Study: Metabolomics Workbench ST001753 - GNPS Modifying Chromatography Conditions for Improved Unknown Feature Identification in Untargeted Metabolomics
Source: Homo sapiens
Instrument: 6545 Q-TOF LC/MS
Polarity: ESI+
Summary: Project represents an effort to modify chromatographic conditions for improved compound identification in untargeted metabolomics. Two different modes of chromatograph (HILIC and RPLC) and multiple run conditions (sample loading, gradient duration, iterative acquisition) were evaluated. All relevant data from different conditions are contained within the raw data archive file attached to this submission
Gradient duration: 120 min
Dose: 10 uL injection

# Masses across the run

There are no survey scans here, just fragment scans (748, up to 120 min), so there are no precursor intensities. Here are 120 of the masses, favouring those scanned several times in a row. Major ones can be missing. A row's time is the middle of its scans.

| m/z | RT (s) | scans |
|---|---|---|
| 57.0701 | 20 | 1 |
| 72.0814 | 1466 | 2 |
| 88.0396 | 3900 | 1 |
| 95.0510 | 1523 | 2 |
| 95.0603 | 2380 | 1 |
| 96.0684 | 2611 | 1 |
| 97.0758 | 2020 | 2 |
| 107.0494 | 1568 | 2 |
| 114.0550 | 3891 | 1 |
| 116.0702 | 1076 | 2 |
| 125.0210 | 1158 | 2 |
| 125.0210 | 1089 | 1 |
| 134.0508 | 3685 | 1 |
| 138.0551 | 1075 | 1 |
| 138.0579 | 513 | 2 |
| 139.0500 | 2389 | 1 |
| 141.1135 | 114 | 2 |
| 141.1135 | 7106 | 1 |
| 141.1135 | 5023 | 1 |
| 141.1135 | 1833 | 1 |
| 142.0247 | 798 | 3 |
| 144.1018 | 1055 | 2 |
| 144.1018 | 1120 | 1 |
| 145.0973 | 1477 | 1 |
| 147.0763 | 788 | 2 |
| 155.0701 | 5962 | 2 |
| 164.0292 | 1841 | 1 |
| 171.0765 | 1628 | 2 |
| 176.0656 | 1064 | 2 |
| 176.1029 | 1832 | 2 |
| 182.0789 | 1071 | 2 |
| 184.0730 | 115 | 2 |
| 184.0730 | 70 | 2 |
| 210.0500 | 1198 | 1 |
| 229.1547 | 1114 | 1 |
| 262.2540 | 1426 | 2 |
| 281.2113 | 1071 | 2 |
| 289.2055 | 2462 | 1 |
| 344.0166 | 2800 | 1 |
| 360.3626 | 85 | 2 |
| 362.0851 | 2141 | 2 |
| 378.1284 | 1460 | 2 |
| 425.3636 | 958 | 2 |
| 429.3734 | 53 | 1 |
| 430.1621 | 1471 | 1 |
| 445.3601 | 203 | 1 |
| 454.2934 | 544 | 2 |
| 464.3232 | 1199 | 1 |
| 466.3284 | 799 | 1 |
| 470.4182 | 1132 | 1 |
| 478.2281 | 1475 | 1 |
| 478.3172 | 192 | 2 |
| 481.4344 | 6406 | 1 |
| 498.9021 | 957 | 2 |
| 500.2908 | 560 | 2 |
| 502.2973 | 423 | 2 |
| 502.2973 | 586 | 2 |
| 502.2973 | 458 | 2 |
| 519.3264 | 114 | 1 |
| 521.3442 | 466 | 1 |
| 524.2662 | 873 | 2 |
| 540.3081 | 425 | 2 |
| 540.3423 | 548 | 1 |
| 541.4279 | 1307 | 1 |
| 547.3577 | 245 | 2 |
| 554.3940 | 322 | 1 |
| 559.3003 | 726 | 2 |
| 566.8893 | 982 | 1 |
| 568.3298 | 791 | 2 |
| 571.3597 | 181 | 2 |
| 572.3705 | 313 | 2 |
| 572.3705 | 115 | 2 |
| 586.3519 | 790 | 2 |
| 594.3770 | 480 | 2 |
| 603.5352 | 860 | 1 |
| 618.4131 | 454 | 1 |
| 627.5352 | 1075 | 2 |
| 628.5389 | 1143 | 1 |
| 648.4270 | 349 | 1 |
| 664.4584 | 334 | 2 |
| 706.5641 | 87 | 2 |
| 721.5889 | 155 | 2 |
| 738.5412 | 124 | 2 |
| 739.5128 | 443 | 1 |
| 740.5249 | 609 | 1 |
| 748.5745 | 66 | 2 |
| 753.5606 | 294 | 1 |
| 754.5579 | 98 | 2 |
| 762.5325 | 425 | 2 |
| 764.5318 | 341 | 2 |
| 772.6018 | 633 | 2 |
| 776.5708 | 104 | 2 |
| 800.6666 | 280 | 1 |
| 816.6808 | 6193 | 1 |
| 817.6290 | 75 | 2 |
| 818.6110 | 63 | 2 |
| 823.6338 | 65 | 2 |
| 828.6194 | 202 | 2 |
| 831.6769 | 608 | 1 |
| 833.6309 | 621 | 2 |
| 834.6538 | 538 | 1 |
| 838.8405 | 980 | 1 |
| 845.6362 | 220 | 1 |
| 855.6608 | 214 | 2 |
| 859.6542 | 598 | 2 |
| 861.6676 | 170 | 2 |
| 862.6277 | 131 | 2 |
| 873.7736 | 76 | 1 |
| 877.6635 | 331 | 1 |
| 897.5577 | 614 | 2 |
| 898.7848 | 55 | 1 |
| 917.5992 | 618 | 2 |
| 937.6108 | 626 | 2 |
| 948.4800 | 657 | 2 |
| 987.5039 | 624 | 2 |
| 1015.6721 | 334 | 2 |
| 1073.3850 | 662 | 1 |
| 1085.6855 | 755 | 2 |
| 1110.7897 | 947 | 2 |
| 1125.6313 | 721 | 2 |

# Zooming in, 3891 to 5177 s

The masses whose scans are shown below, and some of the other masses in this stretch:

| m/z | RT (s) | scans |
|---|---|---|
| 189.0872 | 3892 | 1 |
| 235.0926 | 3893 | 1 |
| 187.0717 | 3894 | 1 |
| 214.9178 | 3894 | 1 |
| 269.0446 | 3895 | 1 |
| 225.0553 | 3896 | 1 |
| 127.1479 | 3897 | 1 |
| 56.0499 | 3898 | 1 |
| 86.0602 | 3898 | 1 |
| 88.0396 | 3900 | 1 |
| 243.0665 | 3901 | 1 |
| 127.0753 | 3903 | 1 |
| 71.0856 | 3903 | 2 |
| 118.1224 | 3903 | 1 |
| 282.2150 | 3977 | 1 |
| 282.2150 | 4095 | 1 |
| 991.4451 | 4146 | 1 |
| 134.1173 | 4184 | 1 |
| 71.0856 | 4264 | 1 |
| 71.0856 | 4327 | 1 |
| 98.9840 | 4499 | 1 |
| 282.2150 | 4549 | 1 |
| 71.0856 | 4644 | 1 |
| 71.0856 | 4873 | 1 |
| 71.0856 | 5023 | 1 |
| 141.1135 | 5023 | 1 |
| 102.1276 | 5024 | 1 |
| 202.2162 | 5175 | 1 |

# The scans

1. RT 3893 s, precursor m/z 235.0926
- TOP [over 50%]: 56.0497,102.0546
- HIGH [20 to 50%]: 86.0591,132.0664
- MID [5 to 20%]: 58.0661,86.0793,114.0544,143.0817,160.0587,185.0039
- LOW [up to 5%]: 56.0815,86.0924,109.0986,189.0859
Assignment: Tentatively Ethylenediaminetriacetic acid, O=C(O)CNCCN(CC(=O)O)CC(=O)O or a related isomer (C8H14N2O6, [M+H]+). Class: Carboxylic acids and derivatives.
Annotated peaks: 56.0497 C3H6N+; 58.0661 C3H8N+; 86.0591 C4H8NO+; 102.0546 C4H8NO2+; 114.0544 C5H8NO2+; 132.0664 C5H10NO3+; 143.0817 C6H11N2O2+
Possible structures for C8H14N2O6 [M+H]+ (probability): Ethylenediaminetriacetic acid, O=C(O)CNCCN(CC(=O)O)CC(=O)O, p=0.38; not listed, p=0.62

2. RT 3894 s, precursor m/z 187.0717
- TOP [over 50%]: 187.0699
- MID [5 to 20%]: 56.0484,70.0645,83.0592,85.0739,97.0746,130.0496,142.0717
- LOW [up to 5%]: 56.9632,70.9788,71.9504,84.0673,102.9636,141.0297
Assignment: The ion is C7H11N2O4+. Class: Carboxylic acids and derivatives.
Annotated peaks: 56.0484 C3H6N+; 70.0645 C4H8N+; 83.0592 C4H7N2+; 97.0746 C5H9N2+; 130.0496 C5H8NO3+; 141.0297 C5H5N2O3+; 187.0699 precursor

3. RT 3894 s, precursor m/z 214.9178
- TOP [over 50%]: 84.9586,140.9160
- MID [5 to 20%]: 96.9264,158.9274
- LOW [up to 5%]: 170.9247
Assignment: Likely inorganic or metal-containing ion.

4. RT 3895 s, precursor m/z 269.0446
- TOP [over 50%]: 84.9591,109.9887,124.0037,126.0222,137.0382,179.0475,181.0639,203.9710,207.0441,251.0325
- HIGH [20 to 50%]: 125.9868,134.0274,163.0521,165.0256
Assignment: Likely calcium adduct ion: CaC9H13N2O5+.

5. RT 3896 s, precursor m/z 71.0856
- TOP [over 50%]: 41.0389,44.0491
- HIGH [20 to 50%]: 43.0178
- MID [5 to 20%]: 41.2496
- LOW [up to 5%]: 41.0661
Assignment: Ion formula probably C5H11+.

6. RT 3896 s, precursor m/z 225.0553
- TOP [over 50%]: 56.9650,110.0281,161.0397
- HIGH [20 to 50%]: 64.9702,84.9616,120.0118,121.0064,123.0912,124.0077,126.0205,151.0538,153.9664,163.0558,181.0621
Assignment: Precursor loses CH2O2 + H2O to 161.0397, C2H2O3 to 151.0538. No confident formula. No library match.

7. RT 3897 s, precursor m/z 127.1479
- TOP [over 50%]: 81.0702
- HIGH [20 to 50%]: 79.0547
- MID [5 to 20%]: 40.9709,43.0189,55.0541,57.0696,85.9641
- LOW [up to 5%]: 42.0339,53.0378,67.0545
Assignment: Fragments with one fitting formula: 57.0696 C4H9+, 55.0541 C4H7+. No confident formula. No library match.

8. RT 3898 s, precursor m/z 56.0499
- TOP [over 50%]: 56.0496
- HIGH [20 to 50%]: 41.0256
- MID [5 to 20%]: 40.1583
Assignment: Ion formula probably C3H6N+. Possibly formed in the source.

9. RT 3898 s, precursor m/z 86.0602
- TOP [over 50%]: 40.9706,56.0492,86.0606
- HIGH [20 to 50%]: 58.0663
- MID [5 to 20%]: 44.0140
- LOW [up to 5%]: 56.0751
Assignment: Ion C4H8NO+, likely [M+H]+ of C4H7NO; structure open.
Annotated peaks: 44.0140 CH2NO+; 56.0492 C3H6N+; 58.0663 C3H8N+; 86.0606 precursor
Possible structures for C4H7NO [M+H]+ (probability): 2-Methyl-2-oxazoline, CC1=NCCO1, p=0.14; 1-oxa-5-azaspiro[2.3]hexane, C1NCC12CO2, p=0.03; not listed, p=0.83

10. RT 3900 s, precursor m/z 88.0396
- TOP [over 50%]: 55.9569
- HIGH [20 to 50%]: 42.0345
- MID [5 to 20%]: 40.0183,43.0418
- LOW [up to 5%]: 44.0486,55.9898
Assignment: Ion C3H6NO2+, likely [M+H]+ of C3H5NO2; structure open. Much of the strong signal is not assigned to this ion.

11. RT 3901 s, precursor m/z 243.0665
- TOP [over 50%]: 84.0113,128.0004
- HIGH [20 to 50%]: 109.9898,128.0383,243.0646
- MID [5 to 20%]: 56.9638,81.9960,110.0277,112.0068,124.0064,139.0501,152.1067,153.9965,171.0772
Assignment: Likely calcium adduct ion: CaC8H15N2O4+.

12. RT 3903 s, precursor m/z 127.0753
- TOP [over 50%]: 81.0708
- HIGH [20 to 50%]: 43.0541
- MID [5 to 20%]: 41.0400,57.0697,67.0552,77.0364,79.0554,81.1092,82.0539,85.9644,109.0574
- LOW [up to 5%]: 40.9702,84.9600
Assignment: Ion C7H11O2+, likely [M+H]+ of C7H10O2; structure open.
Annotated peaks: 41.0400 C3H5+; 43.0541 C3H7+; 57.0697 C4H9+; 67.0552 C5H7+; 79.0554 C6H7+; 81.0708 C6H9+

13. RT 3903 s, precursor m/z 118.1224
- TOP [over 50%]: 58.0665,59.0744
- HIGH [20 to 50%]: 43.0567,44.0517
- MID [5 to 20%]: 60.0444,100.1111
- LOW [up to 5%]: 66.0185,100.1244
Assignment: [M+H]+ of C6H15NO, probably N,N-Diethylethanolamine, CCN(CC)CCO. Class: Organonitrogen compounds.
Annotated peaks: 58.0665 C3H8N+; 60.0444 C2H6NO+; 100.1111 C6H14N+
Possible structures for C6H15NO [M+H]+ (probability): N,N-Diethylethanolamine, CCN(CC)CCO, p=0.81; not listed, p=0.19

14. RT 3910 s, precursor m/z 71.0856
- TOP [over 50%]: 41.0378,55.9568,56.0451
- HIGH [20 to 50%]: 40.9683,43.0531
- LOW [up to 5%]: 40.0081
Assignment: Ion formula probably C5H11+.

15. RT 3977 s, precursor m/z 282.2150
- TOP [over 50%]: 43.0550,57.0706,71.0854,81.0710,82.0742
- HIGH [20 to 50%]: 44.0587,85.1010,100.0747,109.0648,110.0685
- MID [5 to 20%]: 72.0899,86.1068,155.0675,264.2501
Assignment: Fragments with one fitting formula: 85.1010 C6H13+, 81.0710 C6H9+, 71.0854 C5H11+, 57.0706 C4H9+, 43.0550 C3H7+. No confident formula. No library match.

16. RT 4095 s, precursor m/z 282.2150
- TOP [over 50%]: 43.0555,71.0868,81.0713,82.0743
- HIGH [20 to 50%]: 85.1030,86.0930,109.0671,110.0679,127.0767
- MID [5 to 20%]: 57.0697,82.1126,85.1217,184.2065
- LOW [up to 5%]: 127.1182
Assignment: Fragments with one fitting formula: 81.0713 C6H9+, 71.0868 C5H11+, 57.0697 C4H9+, 43.0555 C3H7+. No confident formula. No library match.

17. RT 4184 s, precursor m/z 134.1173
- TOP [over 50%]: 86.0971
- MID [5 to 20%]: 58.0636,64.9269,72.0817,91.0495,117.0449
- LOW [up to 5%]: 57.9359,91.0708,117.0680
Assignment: Ion C6H16NO2+, likely [M+H]+ of C6H15NO2; structure open.
Annotated peaks: 58.0636 C3H8N+; 72.0817 C4H10N+; 86.0971 C5H12N+

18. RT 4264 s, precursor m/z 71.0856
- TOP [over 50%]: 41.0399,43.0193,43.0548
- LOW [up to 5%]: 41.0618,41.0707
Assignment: The ion is C5H11+. This scan alone may not settle the call.
Annotated peaks: 41.0399 C3H5+; 43.0548 C3H7+

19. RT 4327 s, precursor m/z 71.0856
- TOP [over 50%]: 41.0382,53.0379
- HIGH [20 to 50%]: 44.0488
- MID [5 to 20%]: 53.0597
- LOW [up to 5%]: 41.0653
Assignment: The ion is C5H11+.
Annotated peaks: 41.0382 C3H5+

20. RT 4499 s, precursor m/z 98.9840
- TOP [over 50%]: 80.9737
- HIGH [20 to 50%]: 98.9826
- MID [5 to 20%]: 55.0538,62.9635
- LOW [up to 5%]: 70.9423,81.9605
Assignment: Precursor loses H2O to 80.9737, 2 H2O to 62.9635. No confident formula. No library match.

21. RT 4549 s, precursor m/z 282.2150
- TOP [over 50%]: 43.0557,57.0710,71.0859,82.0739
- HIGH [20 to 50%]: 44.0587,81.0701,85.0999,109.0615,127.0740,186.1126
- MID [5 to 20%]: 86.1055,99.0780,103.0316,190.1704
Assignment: Fragments with one fitting formula: 85.0999 C6H13+, 71.0859 C5H11+, 57.0710 C4H9+, 43.0557 C3H7+. No confident formula. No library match.

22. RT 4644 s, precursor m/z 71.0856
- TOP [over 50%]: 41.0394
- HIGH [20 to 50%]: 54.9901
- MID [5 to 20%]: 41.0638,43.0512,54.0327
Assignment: The ion is C5H11+.
Annotated peaks: 41.0394 C3H5+

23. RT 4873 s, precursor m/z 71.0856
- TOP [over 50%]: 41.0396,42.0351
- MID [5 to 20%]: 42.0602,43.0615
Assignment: The ion is C5H11+. Much of the strong signal is not assigned to this ion.

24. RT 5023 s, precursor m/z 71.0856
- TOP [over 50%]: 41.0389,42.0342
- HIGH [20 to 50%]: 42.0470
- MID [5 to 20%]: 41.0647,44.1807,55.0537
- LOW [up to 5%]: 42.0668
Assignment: The ion is C5H11+.
Annotated peaks: 41.0389 C3H5+; 55.0537 C4H7+

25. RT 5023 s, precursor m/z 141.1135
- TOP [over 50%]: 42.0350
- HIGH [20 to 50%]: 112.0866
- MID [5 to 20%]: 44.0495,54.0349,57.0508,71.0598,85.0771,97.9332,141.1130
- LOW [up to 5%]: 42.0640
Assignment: Tentative: Methenamine (C6H12N4, [M+H]+), C1N2CN3CN1CN(C3)C2, or a close isomer. Belongs to Organoheterocyclic compounds / Triazinanes.
Annotated peaks: 42.0350 C2H4N+; 44.0495 C2H6N+; 71.0598 C3H7N2+; 85.0771 C4H9N2+; 112.0866 C5H10N3+; 141.1130 precursor

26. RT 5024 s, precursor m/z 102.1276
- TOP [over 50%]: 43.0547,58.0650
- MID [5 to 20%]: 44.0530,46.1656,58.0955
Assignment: The ion is C6H16N+. Class: Organonitrogen compounds.
Annotated peaks: 43.0547 C3H7+; 58.0650 C3H8N+

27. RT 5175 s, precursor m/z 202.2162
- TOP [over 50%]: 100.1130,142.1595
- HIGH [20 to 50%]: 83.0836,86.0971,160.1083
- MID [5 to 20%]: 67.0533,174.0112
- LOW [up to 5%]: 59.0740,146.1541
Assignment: Ion C12H28NO+, likely [M+H]+ of C12H27NO; structure open.
Annotated peaks: 67.0533 C5H7+; 86.0971 C5H12N+; 100.1130 C6H14N+; 142.1595 C9H20N+
Possible structures for C12H27NO [M+H]+ (probability): 4-(dibutylamino)butan-2-ol, CCCCN(CCCC)CCC(C)O (in silico), p=0.11; not listed, p=0.89

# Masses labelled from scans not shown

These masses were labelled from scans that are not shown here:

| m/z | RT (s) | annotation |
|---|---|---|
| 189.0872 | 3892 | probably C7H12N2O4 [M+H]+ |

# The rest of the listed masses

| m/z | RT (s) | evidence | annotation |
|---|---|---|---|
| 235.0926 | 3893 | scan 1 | tentatively Ethylenediaminetriacetic acid or an isomer, C8H14N2O6 [M+H]+ |
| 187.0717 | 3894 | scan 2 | C7H11N2O4+ |
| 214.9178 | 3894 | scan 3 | probably an inorganic or metal-containing ion |
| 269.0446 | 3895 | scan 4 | probably a calcium adduct ion |
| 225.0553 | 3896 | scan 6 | unassigned |
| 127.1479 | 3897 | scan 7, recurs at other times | unassigned (perhaps background, or a peak's tail) |
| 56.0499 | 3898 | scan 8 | tentatively C3H6N+ |
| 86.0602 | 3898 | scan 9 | probably C4H7NO [M+H]+ |
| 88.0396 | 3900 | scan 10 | probably C3H5NO2 [M+H]+ (the spectrum may be mixed) |
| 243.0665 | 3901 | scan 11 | probably a calcium adduct ion |
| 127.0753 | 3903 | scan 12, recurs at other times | probably C7H10O2 [M+H]+ (perhaps background, or a peak's tail) |
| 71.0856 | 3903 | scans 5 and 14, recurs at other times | tentatively C5H11+ (perhaps background, or a peak's tail) |
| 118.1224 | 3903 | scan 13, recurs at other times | likely N,N-Diethylethanolamine, C6H15NO [M+H]+, usually a lab contaminant (perhaps background, or a peak's tail) |
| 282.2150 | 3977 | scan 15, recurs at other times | unassigned (perhaps background, or a peak's tail) |
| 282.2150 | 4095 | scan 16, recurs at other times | unassigned (perhaps background, or a peak's tail) |
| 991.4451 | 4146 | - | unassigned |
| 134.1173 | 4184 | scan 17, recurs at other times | probably C6H15NO2 [M+H]+ (perhaps background, or a peak's tail) |
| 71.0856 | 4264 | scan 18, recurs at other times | probably C5H11+ (perhaps background, or a peak's tail) |
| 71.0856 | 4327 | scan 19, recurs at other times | C5H11+ (perhaps background, or a peak's tail) |
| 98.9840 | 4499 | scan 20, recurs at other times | unassigned (perhaps background, or a peak's tail) |
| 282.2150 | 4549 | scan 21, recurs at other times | unassigned (perhaps background, or a peak's tail) |
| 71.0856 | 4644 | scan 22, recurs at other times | C5H11+ (perhaps background, or a peak's tail) |
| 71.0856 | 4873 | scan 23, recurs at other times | probably C5H11+ (the spectrum may be mixed) (perhaps background, or a peak's tail) |
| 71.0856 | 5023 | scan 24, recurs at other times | C5H11+ (perhaps background, or a peak's tail) |
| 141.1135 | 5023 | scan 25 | tentatively Methenamine or an isomer, C6H12N4 [M+H]+, usually a lab contaminant |
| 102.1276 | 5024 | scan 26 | C6H16N+ |
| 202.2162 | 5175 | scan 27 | probably C12H27NO [M+H]+ |